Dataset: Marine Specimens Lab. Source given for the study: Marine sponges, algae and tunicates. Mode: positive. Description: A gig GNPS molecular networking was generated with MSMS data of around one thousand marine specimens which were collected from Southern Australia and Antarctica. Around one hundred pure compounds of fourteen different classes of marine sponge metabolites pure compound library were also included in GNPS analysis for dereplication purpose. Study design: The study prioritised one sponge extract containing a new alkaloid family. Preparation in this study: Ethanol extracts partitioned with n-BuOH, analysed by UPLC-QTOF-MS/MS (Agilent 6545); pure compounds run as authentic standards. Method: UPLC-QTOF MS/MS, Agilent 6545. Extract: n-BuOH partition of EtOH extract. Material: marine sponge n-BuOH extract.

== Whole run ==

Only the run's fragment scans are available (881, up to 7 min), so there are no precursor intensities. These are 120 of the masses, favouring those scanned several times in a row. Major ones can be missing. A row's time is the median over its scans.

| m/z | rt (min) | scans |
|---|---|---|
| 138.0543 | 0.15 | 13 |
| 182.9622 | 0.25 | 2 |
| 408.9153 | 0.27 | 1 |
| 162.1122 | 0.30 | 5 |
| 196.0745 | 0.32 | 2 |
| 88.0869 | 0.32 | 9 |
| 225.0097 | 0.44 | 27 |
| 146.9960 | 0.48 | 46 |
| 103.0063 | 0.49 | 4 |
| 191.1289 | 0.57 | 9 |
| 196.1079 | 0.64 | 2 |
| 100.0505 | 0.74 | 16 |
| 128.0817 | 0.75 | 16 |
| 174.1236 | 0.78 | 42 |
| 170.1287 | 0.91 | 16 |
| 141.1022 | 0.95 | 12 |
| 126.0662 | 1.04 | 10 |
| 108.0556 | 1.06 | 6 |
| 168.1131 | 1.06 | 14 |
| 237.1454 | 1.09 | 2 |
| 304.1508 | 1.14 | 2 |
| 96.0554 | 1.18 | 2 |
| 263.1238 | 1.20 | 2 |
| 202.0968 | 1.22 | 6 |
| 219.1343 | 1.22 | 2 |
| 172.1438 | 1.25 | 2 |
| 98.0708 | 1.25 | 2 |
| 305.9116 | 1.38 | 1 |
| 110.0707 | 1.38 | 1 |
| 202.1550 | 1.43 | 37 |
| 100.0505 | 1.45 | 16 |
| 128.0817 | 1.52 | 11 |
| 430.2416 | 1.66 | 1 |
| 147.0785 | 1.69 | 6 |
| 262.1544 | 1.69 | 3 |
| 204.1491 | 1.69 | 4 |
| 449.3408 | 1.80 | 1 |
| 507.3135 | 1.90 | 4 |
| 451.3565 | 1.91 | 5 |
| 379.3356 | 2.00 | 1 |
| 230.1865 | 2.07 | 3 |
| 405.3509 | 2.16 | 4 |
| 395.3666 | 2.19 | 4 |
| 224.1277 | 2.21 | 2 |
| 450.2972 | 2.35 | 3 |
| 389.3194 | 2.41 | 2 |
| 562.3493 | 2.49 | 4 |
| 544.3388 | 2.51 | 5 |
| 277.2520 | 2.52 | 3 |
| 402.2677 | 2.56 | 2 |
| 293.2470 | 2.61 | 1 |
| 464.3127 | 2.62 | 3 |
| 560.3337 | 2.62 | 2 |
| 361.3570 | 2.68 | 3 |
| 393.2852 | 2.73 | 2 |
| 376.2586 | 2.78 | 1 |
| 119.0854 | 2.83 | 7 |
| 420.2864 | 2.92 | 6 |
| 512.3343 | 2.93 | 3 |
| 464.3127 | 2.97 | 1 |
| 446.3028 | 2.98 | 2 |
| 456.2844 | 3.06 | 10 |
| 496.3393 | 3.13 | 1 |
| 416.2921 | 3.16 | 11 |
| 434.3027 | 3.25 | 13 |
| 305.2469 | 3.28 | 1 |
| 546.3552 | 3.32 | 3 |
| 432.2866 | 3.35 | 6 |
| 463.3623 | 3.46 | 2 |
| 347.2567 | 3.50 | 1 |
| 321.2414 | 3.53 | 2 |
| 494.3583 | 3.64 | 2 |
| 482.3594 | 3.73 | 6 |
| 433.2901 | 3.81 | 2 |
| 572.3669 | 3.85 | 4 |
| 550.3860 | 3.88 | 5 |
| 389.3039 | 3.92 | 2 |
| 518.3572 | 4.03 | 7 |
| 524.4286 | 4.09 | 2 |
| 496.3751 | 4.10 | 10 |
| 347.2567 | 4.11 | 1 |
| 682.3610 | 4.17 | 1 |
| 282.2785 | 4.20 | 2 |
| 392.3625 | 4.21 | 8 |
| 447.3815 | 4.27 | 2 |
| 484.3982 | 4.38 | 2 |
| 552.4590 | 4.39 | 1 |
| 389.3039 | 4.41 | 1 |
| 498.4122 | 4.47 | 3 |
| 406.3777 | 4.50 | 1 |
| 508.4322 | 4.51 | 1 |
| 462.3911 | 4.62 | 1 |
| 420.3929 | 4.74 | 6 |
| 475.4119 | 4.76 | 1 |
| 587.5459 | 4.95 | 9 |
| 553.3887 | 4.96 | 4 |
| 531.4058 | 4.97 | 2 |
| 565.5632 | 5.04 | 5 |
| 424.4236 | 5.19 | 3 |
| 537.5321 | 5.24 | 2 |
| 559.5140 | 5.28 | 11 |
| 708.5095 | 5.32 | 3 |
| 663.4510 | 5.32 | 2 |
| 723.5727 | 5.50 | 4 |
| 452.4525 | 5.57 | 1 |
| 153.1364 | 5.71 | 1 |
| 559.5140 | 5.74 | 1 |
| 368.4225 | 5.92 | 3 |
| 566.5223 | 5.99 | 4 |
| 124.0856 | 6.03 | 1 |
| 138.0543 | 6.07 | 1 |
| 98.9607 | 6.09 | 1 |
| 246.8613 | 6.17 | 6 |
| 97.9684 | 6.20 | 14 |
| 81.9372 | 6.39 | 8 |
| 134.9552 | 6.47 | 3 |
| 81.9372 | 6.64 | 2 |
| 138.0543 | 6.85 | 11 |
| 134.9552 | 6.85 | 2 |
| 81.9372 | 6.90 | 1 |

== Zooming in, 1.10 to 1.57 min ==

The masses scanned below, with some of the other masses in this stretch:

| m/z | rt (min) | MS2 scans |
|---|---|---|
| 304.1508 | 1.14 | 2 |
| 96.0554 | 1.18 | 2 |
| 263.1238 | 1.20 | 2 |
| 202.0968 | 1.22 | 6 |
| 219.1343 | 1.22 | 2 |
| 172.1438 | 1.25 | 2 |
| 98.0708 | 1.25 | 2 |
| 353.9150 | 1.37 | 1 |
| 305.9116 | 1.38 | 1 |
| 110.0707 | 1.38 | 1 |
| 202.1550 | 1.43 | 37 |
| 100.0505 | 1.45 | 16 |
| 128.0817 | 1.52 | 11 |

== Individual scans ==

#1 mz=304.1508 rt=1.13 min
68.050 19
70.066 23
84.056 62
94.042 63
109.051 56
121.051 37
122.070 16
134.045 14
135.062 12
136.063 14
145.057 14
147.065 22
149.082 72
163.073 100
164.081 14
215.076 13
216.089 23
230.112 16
Ion formula probably C17H22NO4+. A better scan would help confirm this. (p = 0.61).
Peaks: 68.050 C4H6N+; 70.066 C4H8N+; 134.045 C4H8NO4+; 147.065 C6H11O4+

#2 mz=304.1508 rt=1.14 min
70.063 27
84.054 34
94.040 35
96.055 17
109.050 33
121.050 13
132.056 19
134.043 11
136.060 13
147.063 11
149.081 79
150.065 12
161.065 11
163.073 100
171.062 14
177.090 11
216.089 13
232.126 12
Ion formula probably C17H22NO4+. A better scan would help confirm this.

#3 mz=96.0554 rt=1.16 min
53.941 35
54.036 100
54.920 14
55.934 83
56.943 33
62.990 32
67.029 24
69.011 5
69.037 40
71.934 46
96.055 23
Ion formula probably C4H6N3+. Much of the strong signal is not assigned to this ion.

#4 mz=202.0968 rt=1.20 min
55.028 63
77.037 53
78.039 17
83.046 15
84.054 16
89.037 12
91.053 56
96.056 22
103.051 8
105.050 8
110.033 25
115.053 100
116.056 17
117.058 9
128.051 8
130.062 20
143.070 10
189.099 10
Composition C11H12N3O+; not identified further. (p = 0.98).
Peaks: 55.028 C2H3N2+; 77.037 C6H5+; 84.054 C3H6N3+; 89.037 C7H5+; 91.053 C7H7+; 96.056 C4H6N3+; 110.033 C4H4N3O+ (C7H8 lost); 115.053 C9H7+ (C2H5N3O lost)

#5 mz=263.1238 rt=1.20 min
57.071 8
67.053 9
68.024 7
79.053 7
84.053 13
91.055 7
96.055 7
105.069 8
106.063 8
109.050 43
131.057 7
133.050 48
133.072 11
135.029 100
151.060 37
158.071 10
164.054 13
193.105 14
Small ions: 91.055 C7H7+, 57.071 C4H9+.

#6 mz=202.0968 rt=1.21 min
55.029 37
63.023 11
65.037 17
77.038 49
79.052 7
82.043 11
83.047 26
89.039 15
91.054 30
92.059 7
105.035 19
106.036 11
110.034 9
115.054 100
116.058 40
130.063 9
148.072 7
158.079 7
Composition C11H12N3O+; not identified further. (p = 0.98).
Peaks: 55.029 C2H3N2+; 63.023 C5H3+; 77.038 C6H5+; 89.039 C7H5+; 91.054 C7H7+; 110.034 C4H4N3O+ (C7H8 lost); 115.054 C9H7+ (C2H5N3O lost)

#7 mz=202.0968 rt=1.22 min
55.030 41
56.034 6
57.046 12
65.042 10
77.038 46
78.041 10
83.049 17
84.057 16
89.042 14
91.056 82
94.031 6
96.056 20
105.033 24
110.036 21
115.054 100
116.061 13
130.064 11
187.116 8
Composition C11H12N3O+; not identified further. (p = 0.98).
Peaks: 55.030 C2H3N2+; 77.038 C6H5+; 83.049 C5H7O+; 96.056 C4H6N3+; 105.033 C7H5O+ (C4H7N3 lost); 110.036 C4H4N3O+ (C7H8 lost); 115.054 C9H7+ (C2H5N3O lost); 130.064 C9H8N+ (C2H4N2O lost)

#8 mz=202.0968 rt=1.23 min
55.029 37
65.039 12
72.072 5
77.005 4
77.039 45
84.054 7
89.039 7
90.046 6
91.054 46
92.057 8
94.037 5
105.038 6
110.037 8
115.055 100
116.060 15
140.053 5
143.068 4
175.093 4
Composition C11H12N3O+; not identified further. (p = 0.98).
Peaks: 55.029 C2H3N2+; 65.039 C5H5+; 77.039 C6H5+; 84.054 C3H6N3+; 89.039 C7H5+; 91.054 C7H7+; 115.055 C9H7+ (C2H5N3O lost)

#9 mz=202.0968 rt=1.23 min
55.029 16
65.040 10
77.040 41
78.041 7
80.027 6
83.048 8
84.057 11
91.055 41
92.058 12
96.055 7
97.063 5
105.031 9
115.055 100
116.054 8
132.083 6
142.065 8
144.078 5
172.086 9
Composition C11H12N3O+; not identified further. (p = 0.98).
Peaks: 55.029 C2H3N2+; 77.040 C6H5+; 83.048 C5H7O+; 91.055 C7H7+; 96.055 C4H6N3+; 115.055 C9H7+ (C2H5N3O lost); 142.065 C10H8N+ (CH4N2O lost); 172.086 C10H10N3+ (CH2O lost)

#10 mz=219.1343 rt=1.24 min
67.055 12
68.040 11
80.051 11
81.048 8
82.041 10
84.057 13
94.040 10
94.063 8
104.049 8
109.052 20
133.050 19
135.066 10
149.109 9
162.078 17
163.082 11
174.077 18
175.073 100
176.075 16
Neutral losses: C2H7N to 174.077. Small ions: 67.055 C5H7+. Candidate ion formulas, none certain: C9H19N2O4+ 0.12.

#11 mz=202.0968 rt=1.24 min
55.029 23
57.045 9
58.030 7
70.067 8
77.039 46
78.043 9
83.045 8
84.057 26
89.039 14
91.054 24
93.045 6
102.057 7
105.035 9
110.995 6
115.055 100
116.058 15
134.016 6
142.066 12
Composition C11H12N3O+; not identified further. (p = 0.98).
Peaks: 55.029 C2H3N2+; 57.045 C2H5N2+; 77.039 C6H5+; 89.039 C7H5+; 91.054 C7H7+; 93.045 C5H5N2+; 115.055 C9H7+ (C2H5N3O lost); 142.066 C10H8N+ (CH4N2O lost)

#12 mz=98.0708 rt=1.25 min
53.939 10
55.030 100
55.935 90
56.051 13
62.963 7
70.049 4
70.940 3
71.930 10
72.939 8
C4H8N3+; most likely C4H7N3 as [M+H]+. No structure assigned. (p = 0.97).
Peaks: 55.030 C2H3N2+ (C2H5N lost); 56.051 C3H6N+ (CH2N2 lost)

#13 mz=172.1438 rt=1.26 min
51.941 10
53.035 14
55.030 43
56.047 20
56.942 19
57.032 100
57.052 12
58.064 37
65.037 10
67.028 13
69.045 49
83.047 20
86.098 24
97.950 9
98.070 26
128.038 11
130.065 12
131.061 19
Ion formula probably C8H18N3O+. (p = 0.57).
Peaks: 55.030 C2H3N2+; 58.064 C3H8N+; 67.028 C3H3N2+; 69.045 C3H5N2+; 86.098 C5H12N+ (C3H6N2O lost); 98.070 C4H8N3+ (C4H10O lost)

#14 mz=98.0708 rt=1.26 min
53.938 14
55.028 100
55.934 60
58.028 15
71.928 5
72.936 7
C4H8N3+; most likely C4H7N3 as [M+H]+. No structure assigned. (p = 0.97).
Peaks: 55.028 C2H3N2+ (C2H5N lost)

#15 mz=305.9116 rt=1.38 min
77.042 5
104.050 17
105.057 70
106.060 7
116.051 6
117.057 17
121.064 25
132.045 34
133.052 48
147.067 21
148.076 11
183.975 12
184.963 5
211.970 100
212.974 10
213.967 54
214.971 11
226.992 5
Ion formula probably C9H10Br2NO+. (p = 0.59).
Peaks: 104.050 C7H6N+; 121.064 C8H9O+; 148.076 C9H10NO+; 183.975 C7H7BrN+; 211.970 C8H7BrNO+ (CH3Br lost)

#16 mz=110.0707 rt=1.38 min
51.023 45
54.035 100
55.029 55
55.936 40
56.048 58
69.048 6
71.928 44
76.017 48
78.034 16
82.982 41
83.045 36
C5H8N3+; most likely C5H7N3 as [M+H]+. No structure assigned. Much of the strong signal is not assigned to this ion.

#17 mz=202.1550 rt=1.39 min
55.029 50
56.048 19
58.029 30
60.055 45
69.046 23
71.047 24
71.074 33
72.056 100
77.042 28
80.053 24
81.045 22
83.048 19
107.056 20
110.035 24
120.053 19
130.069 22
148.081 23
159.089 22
Ion formula probably C9H20N3O2+. A better scan would help confirm this.

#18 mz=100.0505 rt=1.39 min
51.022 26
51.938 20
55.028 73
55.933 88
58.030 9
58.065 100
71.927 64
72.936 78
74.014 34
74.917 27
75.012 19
Composition C3H6N3O+; not identified further. A better scan would help confirm this. Much of the strong signal is not assigned to this ion.

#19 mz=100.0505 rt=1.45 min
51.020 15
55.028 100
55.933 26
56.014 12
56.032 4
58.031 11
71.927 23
Composition C3H6N3O+; not identified further. Possibly formed in the source. (p = 1.00).
Peaks: 55.028 C2H3N2+ (CH3NO lost); 56.014 C2H2NO+ (CH4N2 lost)

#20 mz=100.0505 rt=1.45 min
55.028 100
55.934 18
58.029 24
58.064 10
Composition C3H6N3O+; not identified further. Possibly formed in the source. (p = 1.00).
Peaks: 55.028 C2H3N2+ (CH3NO lost); 58.029 C2H4NO+ (CH2N2 lost)

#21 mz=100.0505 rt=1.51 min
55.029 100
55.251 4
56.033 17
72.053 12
Composition C3H6N3O+; not identified further. Possibly formed in the source. (p = 0.98).
Peaks: 55.029 C2H3N2+ (CH3NO lost)

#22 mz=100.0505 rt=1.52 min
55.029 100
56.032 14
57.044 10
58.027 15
Composition C3H6N3O+; not identified further. Possibly formed in the source. (p = 0.99).
Peaks: 55.029 C2H3N2+ (CH3NO lost); 57.044 C2H5N2+ (HNCO lost); 58.027 C2H4NO+ (CH2N2 lost)

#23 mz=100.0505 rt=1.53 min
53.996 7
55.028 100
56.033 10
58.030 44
Composition C3H6N3O+; not identified further. Possibly formed in the source. (p = 0.99).
Peaks: 53.996 C2NO+ (CH6N2 lost); 55.028 C2H3N2+ (CH3NO lost); 58.030 C2H4NO+ (CH2N2 lost)

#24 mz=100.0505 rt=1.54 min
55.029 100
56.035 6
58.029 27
Composition C3H6N3O+; not identified further. Possibly formed in the source. (p = 0.99).
Peaks: 55.029 C2H3N2+ (CH3NO lost); 58.029 C2H4NO+ (CH2N2 lost)

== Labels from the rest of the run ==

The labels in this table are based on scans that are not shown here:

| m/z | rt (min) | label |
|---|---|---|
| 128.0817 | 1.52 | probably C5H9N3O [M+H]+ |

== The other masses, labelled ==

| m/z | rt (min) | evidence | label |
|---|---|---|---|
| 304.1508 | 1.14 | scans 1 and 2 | tentatively C17H22NO4+ |
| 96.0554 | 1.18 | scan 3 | tentatively C4H6N3+ (the spectrum may be mixed) |
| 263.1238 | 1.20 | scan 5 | unlabelled |
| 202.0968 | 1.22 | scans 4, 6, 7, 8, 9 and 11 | C11H12N3O+ |
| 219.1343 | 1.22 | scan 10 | unlabelled |
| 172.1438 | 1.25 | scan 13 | tentatively C8H18N3O+ |
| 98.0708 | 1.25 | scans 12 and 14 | probably C4H7N3 [M+H]+ |
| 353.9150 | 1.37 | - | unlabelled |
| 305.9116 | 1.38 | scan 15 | tentatively C9H10Br2NO+ |
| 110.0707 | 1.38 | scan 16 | probably C5H7N3 [M+H]+ (the spectrum may be mixed) |
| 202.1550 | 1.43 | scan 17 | tentatively C9H20N3O2+ |
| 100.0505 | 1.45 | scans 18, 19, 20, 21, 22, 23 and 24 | probably C3H6N3O+ (the spectrum may be mixed) |